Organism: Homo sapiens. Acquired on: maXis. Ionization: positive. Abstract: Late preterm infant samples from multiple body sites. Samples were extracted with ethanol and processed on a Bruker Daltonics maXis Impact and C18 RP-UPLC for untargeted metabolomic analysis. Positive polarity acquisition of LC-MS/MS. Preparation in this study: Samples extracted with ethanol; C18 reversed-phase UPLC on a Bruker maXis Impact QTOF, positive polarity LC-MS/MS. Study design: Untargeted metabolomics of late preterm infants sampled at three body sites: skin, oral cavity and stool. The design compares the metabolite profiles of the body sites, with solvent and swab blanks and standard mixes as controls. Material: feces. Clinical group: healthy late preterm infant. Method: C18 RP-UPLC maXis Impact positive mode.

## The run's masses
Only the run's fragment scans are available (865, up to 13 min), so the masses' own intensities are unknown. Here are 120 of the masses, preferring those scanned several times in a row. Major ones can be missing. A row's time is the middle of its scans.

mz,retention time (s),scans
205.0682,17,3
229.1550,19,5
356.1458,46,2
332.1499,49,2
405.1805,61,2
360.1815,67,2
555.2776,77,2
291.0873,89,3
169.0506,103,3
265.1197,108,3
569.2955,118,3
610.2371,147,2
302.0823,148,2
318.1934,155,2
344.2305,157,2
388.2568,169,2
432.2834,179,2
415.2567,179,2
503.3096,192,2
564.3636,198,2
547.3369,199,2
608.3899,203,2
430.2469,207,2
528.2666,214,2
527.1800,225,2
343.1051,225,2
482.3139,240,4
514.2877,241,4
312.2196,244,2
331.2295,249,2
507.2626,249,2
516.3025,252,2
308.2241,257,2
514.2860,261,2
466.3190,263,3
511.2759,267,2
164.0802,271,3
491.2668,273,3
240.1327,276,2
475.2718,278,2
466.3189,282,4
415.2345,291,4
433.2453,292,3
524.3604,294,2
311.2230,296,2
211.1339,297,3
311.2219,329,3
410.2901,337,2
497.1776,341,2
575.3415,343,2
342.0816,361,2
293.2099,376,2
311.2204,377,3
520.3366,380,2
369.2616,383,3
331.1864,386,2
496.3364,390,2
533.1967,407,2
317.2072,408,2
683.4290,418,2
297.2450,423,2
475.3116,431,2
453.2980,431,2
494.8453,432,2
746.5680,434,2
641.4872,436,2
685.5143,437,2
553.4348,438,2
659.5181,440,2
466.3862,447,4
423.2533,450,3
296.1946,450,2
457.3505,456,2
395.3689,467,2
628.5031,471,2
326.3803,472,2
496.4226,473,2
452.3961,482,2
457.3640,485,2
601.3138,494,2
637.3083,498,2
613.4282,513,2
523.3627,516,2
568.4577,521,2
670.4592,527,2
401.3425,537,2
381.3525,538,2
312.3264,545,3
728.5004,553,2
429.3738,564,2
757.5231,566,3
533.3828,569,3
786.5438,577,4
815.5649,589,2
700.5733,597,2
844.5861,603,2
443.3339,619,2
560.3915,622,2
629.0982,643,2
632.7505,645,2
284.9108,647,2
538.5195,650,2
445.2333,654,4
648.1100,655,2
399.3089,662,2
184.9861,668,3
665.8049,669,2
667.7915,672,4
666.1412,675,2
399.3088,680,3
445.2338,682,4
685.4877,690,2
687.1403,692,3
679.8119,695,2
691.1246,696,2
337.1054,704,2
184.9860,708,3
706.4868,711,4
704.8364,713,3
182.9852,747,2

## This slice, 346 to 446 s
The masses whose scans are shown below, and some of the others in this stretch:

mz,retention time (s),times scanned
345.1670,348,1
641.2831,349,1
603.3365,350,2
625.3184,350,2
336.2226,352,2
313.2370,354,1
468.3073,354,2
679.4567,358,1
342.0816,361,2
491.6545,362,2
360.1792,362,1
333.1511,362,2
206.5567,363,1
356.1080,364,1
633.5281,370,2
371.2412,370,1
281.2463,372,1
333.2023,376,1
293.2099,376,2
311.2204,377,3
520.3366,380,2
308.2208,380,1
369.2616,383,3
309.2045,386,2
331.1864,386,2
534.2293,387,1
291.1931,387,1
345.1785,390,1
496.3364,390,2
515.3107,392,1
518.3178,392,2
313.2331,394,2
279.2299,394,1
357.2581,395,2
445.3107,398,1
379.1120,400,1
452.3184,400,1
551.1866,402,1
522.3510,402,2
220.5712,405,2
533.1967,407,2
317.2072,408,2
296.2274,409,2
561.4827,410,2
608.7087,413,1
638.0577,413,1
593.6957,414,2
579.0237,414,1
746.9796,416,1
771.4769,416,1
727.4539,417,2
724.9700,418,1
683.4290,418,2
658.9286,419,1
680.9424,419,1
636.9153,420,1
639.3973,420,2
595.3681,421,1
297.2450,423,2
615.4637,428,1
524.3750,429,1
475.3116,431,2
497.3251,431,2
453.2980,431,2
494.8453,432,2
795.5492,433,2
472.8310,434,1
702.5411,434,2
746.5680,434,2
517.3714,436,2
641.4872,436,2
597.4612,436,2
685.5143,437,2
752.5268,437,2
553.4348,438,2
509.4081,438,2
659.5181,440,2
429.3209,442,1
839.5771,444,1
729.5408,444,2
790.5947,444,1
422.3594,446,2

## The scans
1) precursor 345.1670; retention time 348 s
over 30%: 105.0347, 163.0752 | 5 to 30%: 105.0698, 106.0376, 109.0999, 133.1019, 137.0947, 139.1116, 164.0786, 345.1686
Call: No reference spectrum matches. Ranked ion formulas (unconfirmed): C15H25N2O7+, score 0.20.

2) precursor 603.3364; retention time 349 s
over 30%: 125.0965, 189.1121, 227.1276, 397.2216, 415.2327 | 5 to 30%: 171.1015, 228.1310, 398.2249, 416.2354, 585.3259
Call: Ion formula probably C30H51O12+. Another ion of the same compound would help confirm this.
Fragment ions:
  125.0965 = C8H13O+
  171.1015 = C9H15O3+
  189.1121 = C9H17O4+
  227.1276 = C12H19O4+
  397.2216 = C21H33O7+
  415.2327 = C21H35O8+
  585.3259 = C30H49O11+ loss of H2O

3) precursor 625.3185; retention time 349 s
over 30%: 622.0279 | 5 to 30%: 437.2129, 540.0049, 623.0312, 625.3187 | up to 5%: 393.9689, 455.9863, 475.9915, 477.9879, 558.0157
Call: Ion formula probably C30H50NaO12+. This scan alone may not settle the call. Much of the strong signal is not assigned to this ion.

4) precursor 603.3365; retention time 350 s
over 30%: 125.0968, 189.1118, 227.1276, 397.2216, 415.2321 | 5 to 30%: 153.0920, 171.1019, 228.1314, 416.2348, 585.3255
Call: Ion formula probably C30H51O12+.
Fragment ions:
  125.0968 = C8H13O+
  153.0920 = C9H13O2+
  171.1019 = C9H15O3+
  189.1118 = C9H17O4+
  227.1276 = C12H19O4+
  397.2216 = C21H33O7+
  415.2321 = C21H35O8+
  585.3255 = C30H49O11+ loss of H2O

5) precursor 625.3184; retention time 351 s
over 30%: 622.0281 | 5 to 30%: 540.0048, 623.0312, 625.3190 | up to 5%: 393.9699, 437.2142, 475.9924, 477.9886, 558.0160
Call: Ion formula probably C30H50NaO12+. This scan alone may not settle the call. Much of the strong signal is not assigned to this ion.

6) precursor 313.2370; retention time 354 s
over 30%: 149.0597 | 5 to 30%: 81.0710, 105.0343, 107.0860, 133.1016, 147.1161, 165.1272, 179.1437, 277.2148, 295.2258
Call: The ion is C18H33O4+. This scan alone may not settle the call.
Fragment ions:
  81.0710 = C6H9+
  105.0343 = C7H5O+
  107.0860 = C8H11+
  133.1016 = C10H13+
  147.1161 = C11H15+
  149.0597 = C9H9O2+
  165.1272 = C11H17O+
  179.1437 = C12H19O+
  277.2148 = C18H29O2+ loss of 2 H2O
  295.2258 = C18H31O3+ loss of H2O

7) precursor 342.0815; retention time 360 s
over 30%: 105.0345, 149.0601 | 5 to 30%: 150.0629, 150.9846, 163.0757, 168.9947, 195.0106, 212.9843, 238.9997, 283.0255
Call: Reads as calcium adduct ion (CaC17H19N2OCl+).

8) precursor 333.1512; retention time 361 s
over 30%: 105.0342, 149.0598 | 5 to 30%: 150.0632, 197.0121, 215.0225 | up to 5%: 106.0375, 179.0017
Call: Ion formula probably C18H22NO5+. The selected precursor is its M+1 isotope peak.

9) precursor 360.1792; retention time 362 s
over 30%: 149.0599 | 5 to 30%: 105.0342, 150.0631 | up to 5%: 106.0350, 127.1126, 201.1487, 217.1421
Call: The ion is C20H26NO5+. This scan alone may not settle the call.
Fragment ions:
  105.0342 = C7H5O+
  149.0599 = C9H9O2+
  201.1487 = C11H21O3+

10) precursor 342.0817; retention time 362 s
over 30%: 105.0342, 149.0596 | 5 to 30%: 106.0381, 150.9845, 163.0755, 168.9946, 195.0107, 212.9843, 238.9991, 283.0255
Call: Reads as calcium adduct ion (CaC17H19N2OCl+).

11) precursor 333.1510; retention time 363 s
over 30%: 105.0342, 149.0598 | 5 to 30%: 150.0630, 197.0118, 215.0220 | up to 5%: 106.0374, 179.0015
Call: Tentatively Diethylene glycol dibenzoate, O=C(OCCOCCOC(=O)c1ccccc1)c1ccccc1 (C18H18O5, [M+NH4]+). The selected precursor is its M+1 isotope peak.

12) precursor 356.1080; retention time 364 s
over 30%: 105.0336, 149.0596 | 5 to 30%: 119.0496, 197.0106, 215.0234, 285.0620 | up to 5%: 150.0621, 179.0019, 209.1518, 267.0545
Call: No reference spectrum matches. Ranked ion formulas (unconfirmed): C12H19N3NaO8+, score 0.16.

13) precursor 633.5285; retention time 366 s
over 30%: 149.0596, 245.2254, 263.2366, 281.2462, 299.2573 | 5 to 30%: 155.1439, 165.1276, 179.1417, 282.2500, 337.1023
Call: Ion formula probably C36H73O8+. This scan alone may not settle the call.
Fragment ions:
  149.0596 = C9H9O2+
  155.1439 = C10H19O+
  165.1276 = C11H17O+
  245.2254 = C18H29+
  263.2366 = C18H31O+
  281.2462 = C18H33O2+
  299.2573 = C18H35O3+

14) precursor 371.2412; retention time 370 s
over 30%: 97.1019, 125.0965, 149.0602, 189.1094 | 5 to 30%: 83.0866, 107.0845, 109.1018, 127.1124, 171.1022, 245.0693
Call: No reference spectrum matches. No confident formula. By mass alone: 97.1019 C7H13+, 83.0866 C6H11+.

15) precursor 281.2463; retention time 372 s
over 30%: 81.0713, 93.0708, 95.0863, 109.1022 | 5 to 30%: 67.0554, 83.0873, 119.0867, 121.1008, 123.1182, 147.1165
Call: The ion is C18H33O2+. This scan alone may not settle the call.
Fragment ions:
  67.0554 = C5H7+
  81.0713 = C6H9+
  83.0873 = C6H11+
  93.0708 = C7H9+
  95.0863 = C7H11+
  109.1022 = C8H13+
  119.0867 = C9H11+
  121.1008 = C9H13+
  123.1182 = C9H15+
  147.1165 = C11H15+

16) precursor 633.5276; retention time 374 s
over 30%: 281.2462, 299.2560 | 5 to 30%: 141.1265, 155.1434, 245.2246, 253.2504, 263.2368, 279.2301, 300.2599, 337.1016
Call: The ion is C36H73O8+.

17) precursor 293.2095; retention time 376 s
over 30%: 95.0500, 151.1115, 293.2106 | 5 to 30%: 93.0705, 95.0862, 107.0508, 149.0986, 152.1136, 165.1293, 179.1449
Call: The ion is C18H29O3+. This scan alone may not settle the call.
Structure candidates for C18H28O3 [M+H]+, most likely first:
  FA 18:4+1O, CCC=CCC1C(=O)C=CC1CCCCCCCC(=O)O, p=9%
  not listed, p=91%
Fragment ions:
  93.0705 = C7H9+
  95.0500 = C6H7O+
  95.0862 = C7H11+
  107.0508 = C7H7O+
  149.0986 = C10H13O+
  151.1115 = C10H15O+
  165.1293 = C11H17O+
  179.1449 = C12H19O+
  293.2106 = C18H29O3+ (precursor)

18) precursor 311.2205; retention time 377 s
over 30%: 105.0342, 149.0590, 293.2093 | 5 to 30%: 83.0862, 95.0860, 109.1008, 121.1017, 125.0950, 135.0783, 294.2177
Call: The ion is C18H31O4+. This scan alone may not settle the call.
Fragment ions:
  83.0862 = C6H11+
  95.0860 = C7H11+
  105.0342 = C7H5O+
  109.1008 = C8H13+
  121.1017 = C9H13+
  149.0590 = C9H9O2+

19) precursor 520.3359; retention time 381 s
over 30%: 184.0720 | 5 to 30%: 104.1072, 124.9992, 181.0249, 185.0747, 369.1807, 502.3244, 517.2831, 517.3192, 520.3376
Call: The ion is C26H51NO7P+.

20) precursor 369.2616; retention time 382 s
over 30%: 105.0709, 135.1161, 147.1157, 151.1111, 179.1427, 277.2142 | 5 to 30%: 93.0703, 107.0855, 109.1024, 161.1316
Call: Likely the lipid MG 18:3;O (C21H36O5, [M+H]+).
Fragment ions:
  93.0703 = C7H9+
  105.0709 = C8H9+
  107.0855 = C8H11+
  109.1024 = C8H13+
  135.1161 = C10H15+
  151.1111 = C10H15O+
  179.1427 = C12H19O+

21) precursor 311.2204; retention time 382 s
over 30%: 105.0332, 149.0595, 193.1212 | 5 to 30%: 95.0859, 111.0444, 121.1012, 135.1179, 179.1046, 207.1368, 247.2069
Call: The ion is C18H31O4+. This scan alone may not settle the call.
Fragment ions:
  95.0859 = C7H11+
  105.0332 = C7H5O+
  111.0444 = C6H7O2+
  121.1012 = C9H13+
  135.1179 = C10H15+
  149.0595 = C9H9O2+
  247.2069 = C17H27O+ loss of CH2O2 + H2O

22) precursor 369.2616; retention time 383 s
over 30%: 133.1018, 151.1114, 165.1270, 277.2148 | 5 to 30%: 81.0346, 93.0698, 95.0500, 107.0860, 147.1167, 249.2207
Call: Likely formula C21H36O5 ([M+H]+, ion C21H37O5+). This scan alone may not settle the call.
Fragment ions:
  81.0346 = C5H5O+
  93.0698 = C7H9+
  95.0500 = C6H7O+
  107.0860 = C8H11+
  133.1018 = C10H13+
  147.1167 = C11H15+
  151.1114 = C10H15O+
  165.1270 = C11H17O+
  249.2207 = C17H29O+
  277.2148 = C18H29O2+ loss of C3H8O3

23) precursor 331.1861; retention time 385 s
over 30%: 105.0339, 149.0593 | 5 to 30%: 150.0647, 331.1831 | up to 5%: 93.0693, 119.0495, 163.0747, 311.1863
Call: Tentatively 2-(2-heptoxyethoxy)ethyl benzoate, CCCCCCCOCCOCCOC(=O)c1ccccc1 (C18H28O4, [M+Na]+).
Structure candidates for C18H28O4 [M+Na]+, most likely first:
  2-(2-heptoxyethoxy)ethyl benzoate, CCCCCCCOCCOCCOC(=O)c1ccccc1, p=58%
  not listed, p=42%
Fragment ions:
  105.0339 = C7H5O+

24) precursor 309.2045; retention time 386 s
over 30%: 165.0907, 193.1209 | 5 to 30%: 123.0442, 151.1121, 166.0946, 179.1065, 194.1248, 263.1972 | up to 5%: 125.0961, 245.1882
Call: Appears at about the same time as scan 23, and together they fit one molecule, C18H28O4, as [M+Na]+ there and [M+H]+ here. The ion is then C18H29O4+.
Fragment ions:
  123.0442 = C7H7O2+
  125.0961 = C8H13O+
  151.1121 = C10H15O+
  165.0907 = C10H13O2+
  179.1065 = C11H15O2+

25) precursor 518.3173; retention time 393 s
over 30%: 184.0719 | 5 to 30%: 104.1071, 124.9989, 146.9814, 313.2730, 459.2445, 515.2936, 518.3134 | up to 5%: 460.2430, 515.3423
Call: The ion is C24H50NNaO7P+. This scan alone may not settle the call.
Fragment ions:
  104.1071 = C5H14NO+
  146.9814 = C2H5NaO4P+
  313.2730 = C19H37O3+
  460.2430 = C20H40NNaO7P+ loss of C4H10

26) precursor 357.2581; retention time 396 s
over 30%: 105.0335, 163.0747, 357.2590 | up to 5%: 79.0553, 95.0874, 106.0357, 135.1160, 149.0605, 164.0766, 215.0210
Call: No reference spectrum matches. Ranked ion formulas (unconfirmed): C19H37N2O2S+, score 0.15.

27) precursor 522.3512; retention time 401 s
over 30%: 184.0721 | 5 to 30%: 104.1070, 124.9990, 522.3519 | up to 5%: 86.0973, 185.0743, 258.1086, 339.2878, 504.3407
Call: LPC 18:1, C26H52NO7P, [M+H]+ (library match). The chain is known only by its carbons and double bonds.
Fragment ions:
  86.0973 = C5H12N+
  104.1070 = C5H14NO+
  124.9990 = C2H6O4P+
  339.2878 = C21H39O3+

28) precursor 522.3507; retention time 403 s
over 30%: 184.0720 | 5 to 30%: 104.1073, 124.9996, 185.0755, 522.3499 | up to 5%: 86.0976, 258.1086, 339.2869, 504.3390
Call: The ion is C26H53NO7P+.

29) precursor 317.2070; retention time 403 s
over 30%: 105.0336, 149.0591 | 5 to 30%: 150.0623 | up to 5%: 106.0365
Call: Ion formula probably C18H30NaO3+. Another ion of the same compound would help confirm this.

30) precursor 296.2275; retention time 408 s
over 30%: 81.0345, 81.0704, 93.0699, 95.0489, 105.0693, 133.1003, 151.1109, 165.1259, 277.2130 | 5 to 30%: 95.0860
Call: A weak lead: FA 18:3;O, C18H30O3, [M+H]+. The selected precursor is its M+1 isotope peak.

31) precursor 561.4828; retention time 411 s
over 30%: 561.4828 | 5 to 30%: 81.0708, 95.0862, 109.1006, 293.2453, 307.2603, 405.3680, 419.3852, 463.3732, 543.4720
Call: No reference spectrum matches. No confident formula. Mass differences fit H2O to 543.4720.

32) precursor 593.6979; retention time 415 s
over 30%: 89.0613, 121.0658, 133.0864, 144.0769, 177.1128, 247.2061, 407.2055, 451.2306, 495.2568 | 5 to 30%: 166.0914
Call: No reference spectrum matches. No confident formula. By mass alone: 89.0613 C4H9O2+. Possible markers: 89.0613 (polyethylene glycol unit).

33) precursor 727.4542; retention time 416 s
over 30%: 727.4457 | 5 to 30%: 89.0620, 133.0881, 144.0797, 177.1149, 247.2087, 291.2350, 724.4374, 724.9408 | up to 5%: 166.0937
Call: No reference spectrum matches. No confident formula. By mass alone: 89.0620 C4H9O2+. Possible markers: 89.0620 (polyethylene glycol unit).

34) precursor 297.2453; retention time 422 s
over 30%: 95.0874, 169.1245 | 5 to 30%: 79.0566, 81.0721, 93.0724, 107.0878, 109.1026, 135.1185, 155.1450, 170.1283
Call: The ion is C18H33O3+. This scan alone may not settle the call.
Fragment ions:
  79.0566 = C6H7+
  81.0721 = C6H9+
  95.0874 = C7H11+
  107.0878 = C8H11+
  109.1026 = C8H13+
  135.1185 = C10H15+
  155.1450 = C10H19O+
  169.1245 = C10H17O2+

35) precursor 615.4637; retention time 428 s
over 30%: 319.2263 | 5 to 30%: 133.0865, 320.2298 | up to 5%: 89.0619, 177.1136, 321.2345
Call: The ion is C36H64NaO6+.

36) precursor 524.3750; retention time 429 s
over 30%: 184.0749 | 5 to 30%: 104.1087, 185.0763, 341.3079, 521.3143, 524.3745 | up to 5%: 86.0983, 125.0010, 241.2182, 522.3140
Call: [M+H]+ of LPC 18:0, C26H54NO7P (rule-based lipid annotation).
Fragment ions:
  86.0983 = C5H12N+
  104.1087 = C5H14NO+
  125.0010 = C2H6O4P+
  241.2182 = C15H29O2+
  341.3079 = C21H41O3+
  524.3745 = C26H55NO7P+ (precursor)

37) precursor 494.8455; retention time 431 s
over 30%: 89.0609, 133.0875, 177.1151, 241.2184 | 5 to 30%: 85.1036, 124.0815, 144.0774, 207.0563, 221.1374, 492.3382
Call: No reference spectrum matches. No confident formula. By mass alone: 89.0609 C4H9O2+, 85.1036 C6H13+. Possible markers: 89.0609 (polyethylene glycol unit).

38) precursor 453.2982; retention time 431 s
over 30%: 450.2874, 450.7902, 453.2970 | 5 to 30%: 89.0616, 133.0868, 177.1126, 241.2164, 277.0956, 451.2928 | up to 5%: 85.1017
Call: Ion formula probably C27H42NaO4+. Another ion of the same compound would help confirm this.

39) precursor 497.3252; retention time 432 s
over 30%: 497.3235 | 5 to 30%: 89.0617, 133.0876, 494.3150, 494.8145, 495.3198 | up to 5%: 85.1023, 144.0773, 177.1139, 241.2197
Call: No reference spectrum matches. No confident formula. By mass alone: 89.0617 C4H9O2+, 85.1023 C6H13+. Possible markers: 89.0617 (polyethylene glycol unit).

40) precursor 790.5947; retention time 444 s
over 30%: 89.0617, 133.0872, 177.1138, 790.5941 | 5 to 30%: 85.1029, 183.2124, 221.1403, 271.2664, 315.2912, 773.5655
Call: Likely formula C39H80O14 ([M+NH4]+, ion C39H84NO14+).
Structure candidates for C39H80O14 [M+NH4]+, most likely first:
  CCCCCCCCCCCCCOCCOCCOCCOCCOCCOCCOCCOCCOCCOCCOCCOCCOCCO, p=37%
  CC(C)CCCCCCCCCCOCCOCCOCCOCCOCCOCCOCCOCCOCCOCCOCCOCCOCCO, p=6%
  not listed, p=57%
Fragment ions:
  85.1029 = C6H13+
  89.0617 = C4H9O2+
  133.0872 = C6H13O3+
  177.1138 = C8H17O4+
  183.2124 = C13H27+
  221.1403 = C10H21O5+
  271.2664 = C17H35O2+
  315.2912 = C19H39O3+
  773.5655 = C39H81O14+ loss of NH3
  790.5941 = C39H84NO14+ (precursor)

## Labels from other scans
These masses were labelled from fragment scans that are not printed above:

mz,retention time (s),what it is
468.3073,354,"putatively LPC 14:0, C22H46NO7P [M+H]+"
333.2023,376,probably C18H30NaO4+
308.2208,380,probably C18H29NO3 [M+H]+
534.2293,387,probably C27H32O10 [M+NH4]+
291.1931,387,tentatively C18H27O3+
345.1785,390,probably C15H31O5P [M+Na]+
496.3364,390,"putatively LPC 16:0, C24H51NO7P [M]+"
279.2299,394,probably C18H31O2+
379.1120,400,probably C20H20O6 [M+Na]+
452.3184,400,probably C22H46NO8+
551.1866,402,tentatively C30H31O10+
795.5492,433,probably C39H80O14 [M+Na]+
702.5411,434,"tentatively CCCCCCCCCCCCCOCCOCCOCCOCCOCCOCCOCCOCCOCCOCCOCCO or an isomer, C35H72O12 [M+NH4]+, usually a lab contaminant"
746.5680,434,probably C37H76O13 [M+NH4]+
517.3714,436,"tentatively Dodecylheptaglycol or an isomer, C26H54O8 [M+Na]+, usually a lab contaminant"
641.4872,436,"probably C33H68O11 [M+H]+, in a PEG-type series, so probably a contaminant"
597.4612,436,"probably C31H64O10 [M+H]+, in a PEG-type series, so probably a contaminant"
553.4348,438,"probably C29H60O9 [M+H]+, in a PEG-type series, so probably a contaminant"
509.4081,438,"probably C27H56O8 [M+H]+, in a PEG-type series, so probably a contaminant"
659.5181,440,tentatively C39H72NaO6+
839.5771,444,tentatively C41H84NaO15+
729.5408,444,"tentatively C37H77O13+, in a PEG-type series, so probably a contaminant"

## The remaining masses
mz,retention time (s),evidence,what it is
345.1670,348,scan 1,unknown
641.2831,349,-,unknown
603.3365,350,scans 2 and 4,tentatively C30H51O12+
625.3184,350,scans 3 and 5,tentatively C30H50NaO12+ (the spectrum may be mixed)
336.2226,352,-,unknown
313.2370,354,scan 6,probably C18H33O4+
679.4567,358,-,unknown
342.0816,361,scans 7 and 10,probably a calcium adduct ion
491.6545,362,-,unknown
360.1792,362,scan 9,probably C20H26NO5+
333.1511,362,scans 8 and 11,perhaps an isotope peak of C18H22NO5+
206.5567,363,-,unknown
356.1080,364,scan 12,unknown
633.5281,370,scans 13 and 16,tentatively C36H73O8+
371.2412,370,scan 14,unknown
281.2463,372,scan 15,probably C18H33O2+
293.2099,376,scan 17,probably C18H29O3+
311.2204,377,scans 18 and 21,probably C18H31O4+
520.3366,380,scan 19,probably C26H51NO7P+
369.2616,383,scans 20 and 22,"likely MG 18:3;O, C21H36O5 [M+H]+"
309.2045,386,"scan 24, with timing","probably [M+H]+ of the molecule that gives 331.1864 (tentatively 2-(2-heptoxyethoxy)ethyl benzoate), usually a lab contaminant"
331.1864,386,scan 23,"tentatively 2-(2-heptoxyethoxy)ethyl benzoate, C18H28O4 [M+Na]+, usually a lab contaminant"
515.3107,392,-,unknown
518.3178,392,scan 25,probably C24H50NNaO7P+
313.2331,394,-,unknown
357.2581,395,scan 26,unknown
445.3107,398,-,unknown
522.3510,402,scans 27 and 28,"putatively LPC 18:1, C26H52NO7P [M+H]+"
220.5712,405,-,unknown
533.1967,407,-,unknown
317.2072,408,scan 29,tentatively C18H30NaO3+
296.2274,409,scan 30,perhaps an isotope peak of C18H31O3+
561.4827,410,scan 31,unknown
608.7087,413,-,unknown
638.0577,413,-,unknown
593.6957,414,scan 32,unknown
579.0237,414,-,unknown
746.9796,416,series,"probably a PEG-type polymer or detergent, one of a series 44.026 Da apart in neutral mass"
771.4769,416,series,"probably a PEG-type polymer or detergent, one of a series 44.026 Da apart in neutral mass"
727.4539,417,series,"probably a PEG-type polymer or detergent, one of a series 44.026 Da apart in neutral mass"
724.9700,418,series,"probably a PEG-type polymer or detergent, one of a series 44.026 Da apart in neutral mass"
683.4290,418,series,"probably a PEG-type polymer or detergent, one of a series 44.026 Da apart in neutral mass"
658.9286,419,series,"probably a PEG-type polymer or detergent, one of a series 44.026 Da apart in neutral mass"
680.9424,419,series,"probably a PEG-type polymer or detergent, one of a series 44.026 Da apart in neutral mass"
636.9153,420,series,"probably a PEG-type polymer or detergent, one of a series 44.026 Da apart in neutral mass"
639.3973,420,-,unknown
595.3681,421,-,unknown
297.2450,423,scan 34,probably C18H33O3+
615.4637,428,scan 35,C36H64NaO6+
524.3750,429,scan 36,"LPC 18:0, C26H54NO7P [M+H]+"
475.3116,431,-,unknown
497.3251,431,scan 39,unknown
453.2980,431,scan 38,tentatively C27H42NaO4+
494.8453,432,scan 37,unknown
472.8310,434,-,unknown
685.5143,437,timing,"probably [M+H]+ of the molecule that gives 702.5411 (C35H72O12), usually a lab contaminant"
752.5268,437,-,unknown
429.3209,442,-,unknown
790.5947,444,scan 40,probably C39H80O14 [M+NH4]+
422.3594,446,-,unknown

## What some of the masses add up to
- At 386 s, 2 masses probably come from one molecule, tentatively 2-(2-heptoxyethoxy)ethyl benzoate (C18H28O4), usually a lab contaminant: 331.1864 [M+Na]+ and 309.2045 [M+H]+.
- At 434 s, 2 masses probably come from one molecule, tentatively CCCCCCCCCCCCCOCCOCCOCCOCCOCCOCCOCCOCCOCCOCCOCCO or an isomer (C35H72O12), usually a lab contaminant: 702.5411 [M+NH4]+ and 685.5143 [M+H]+.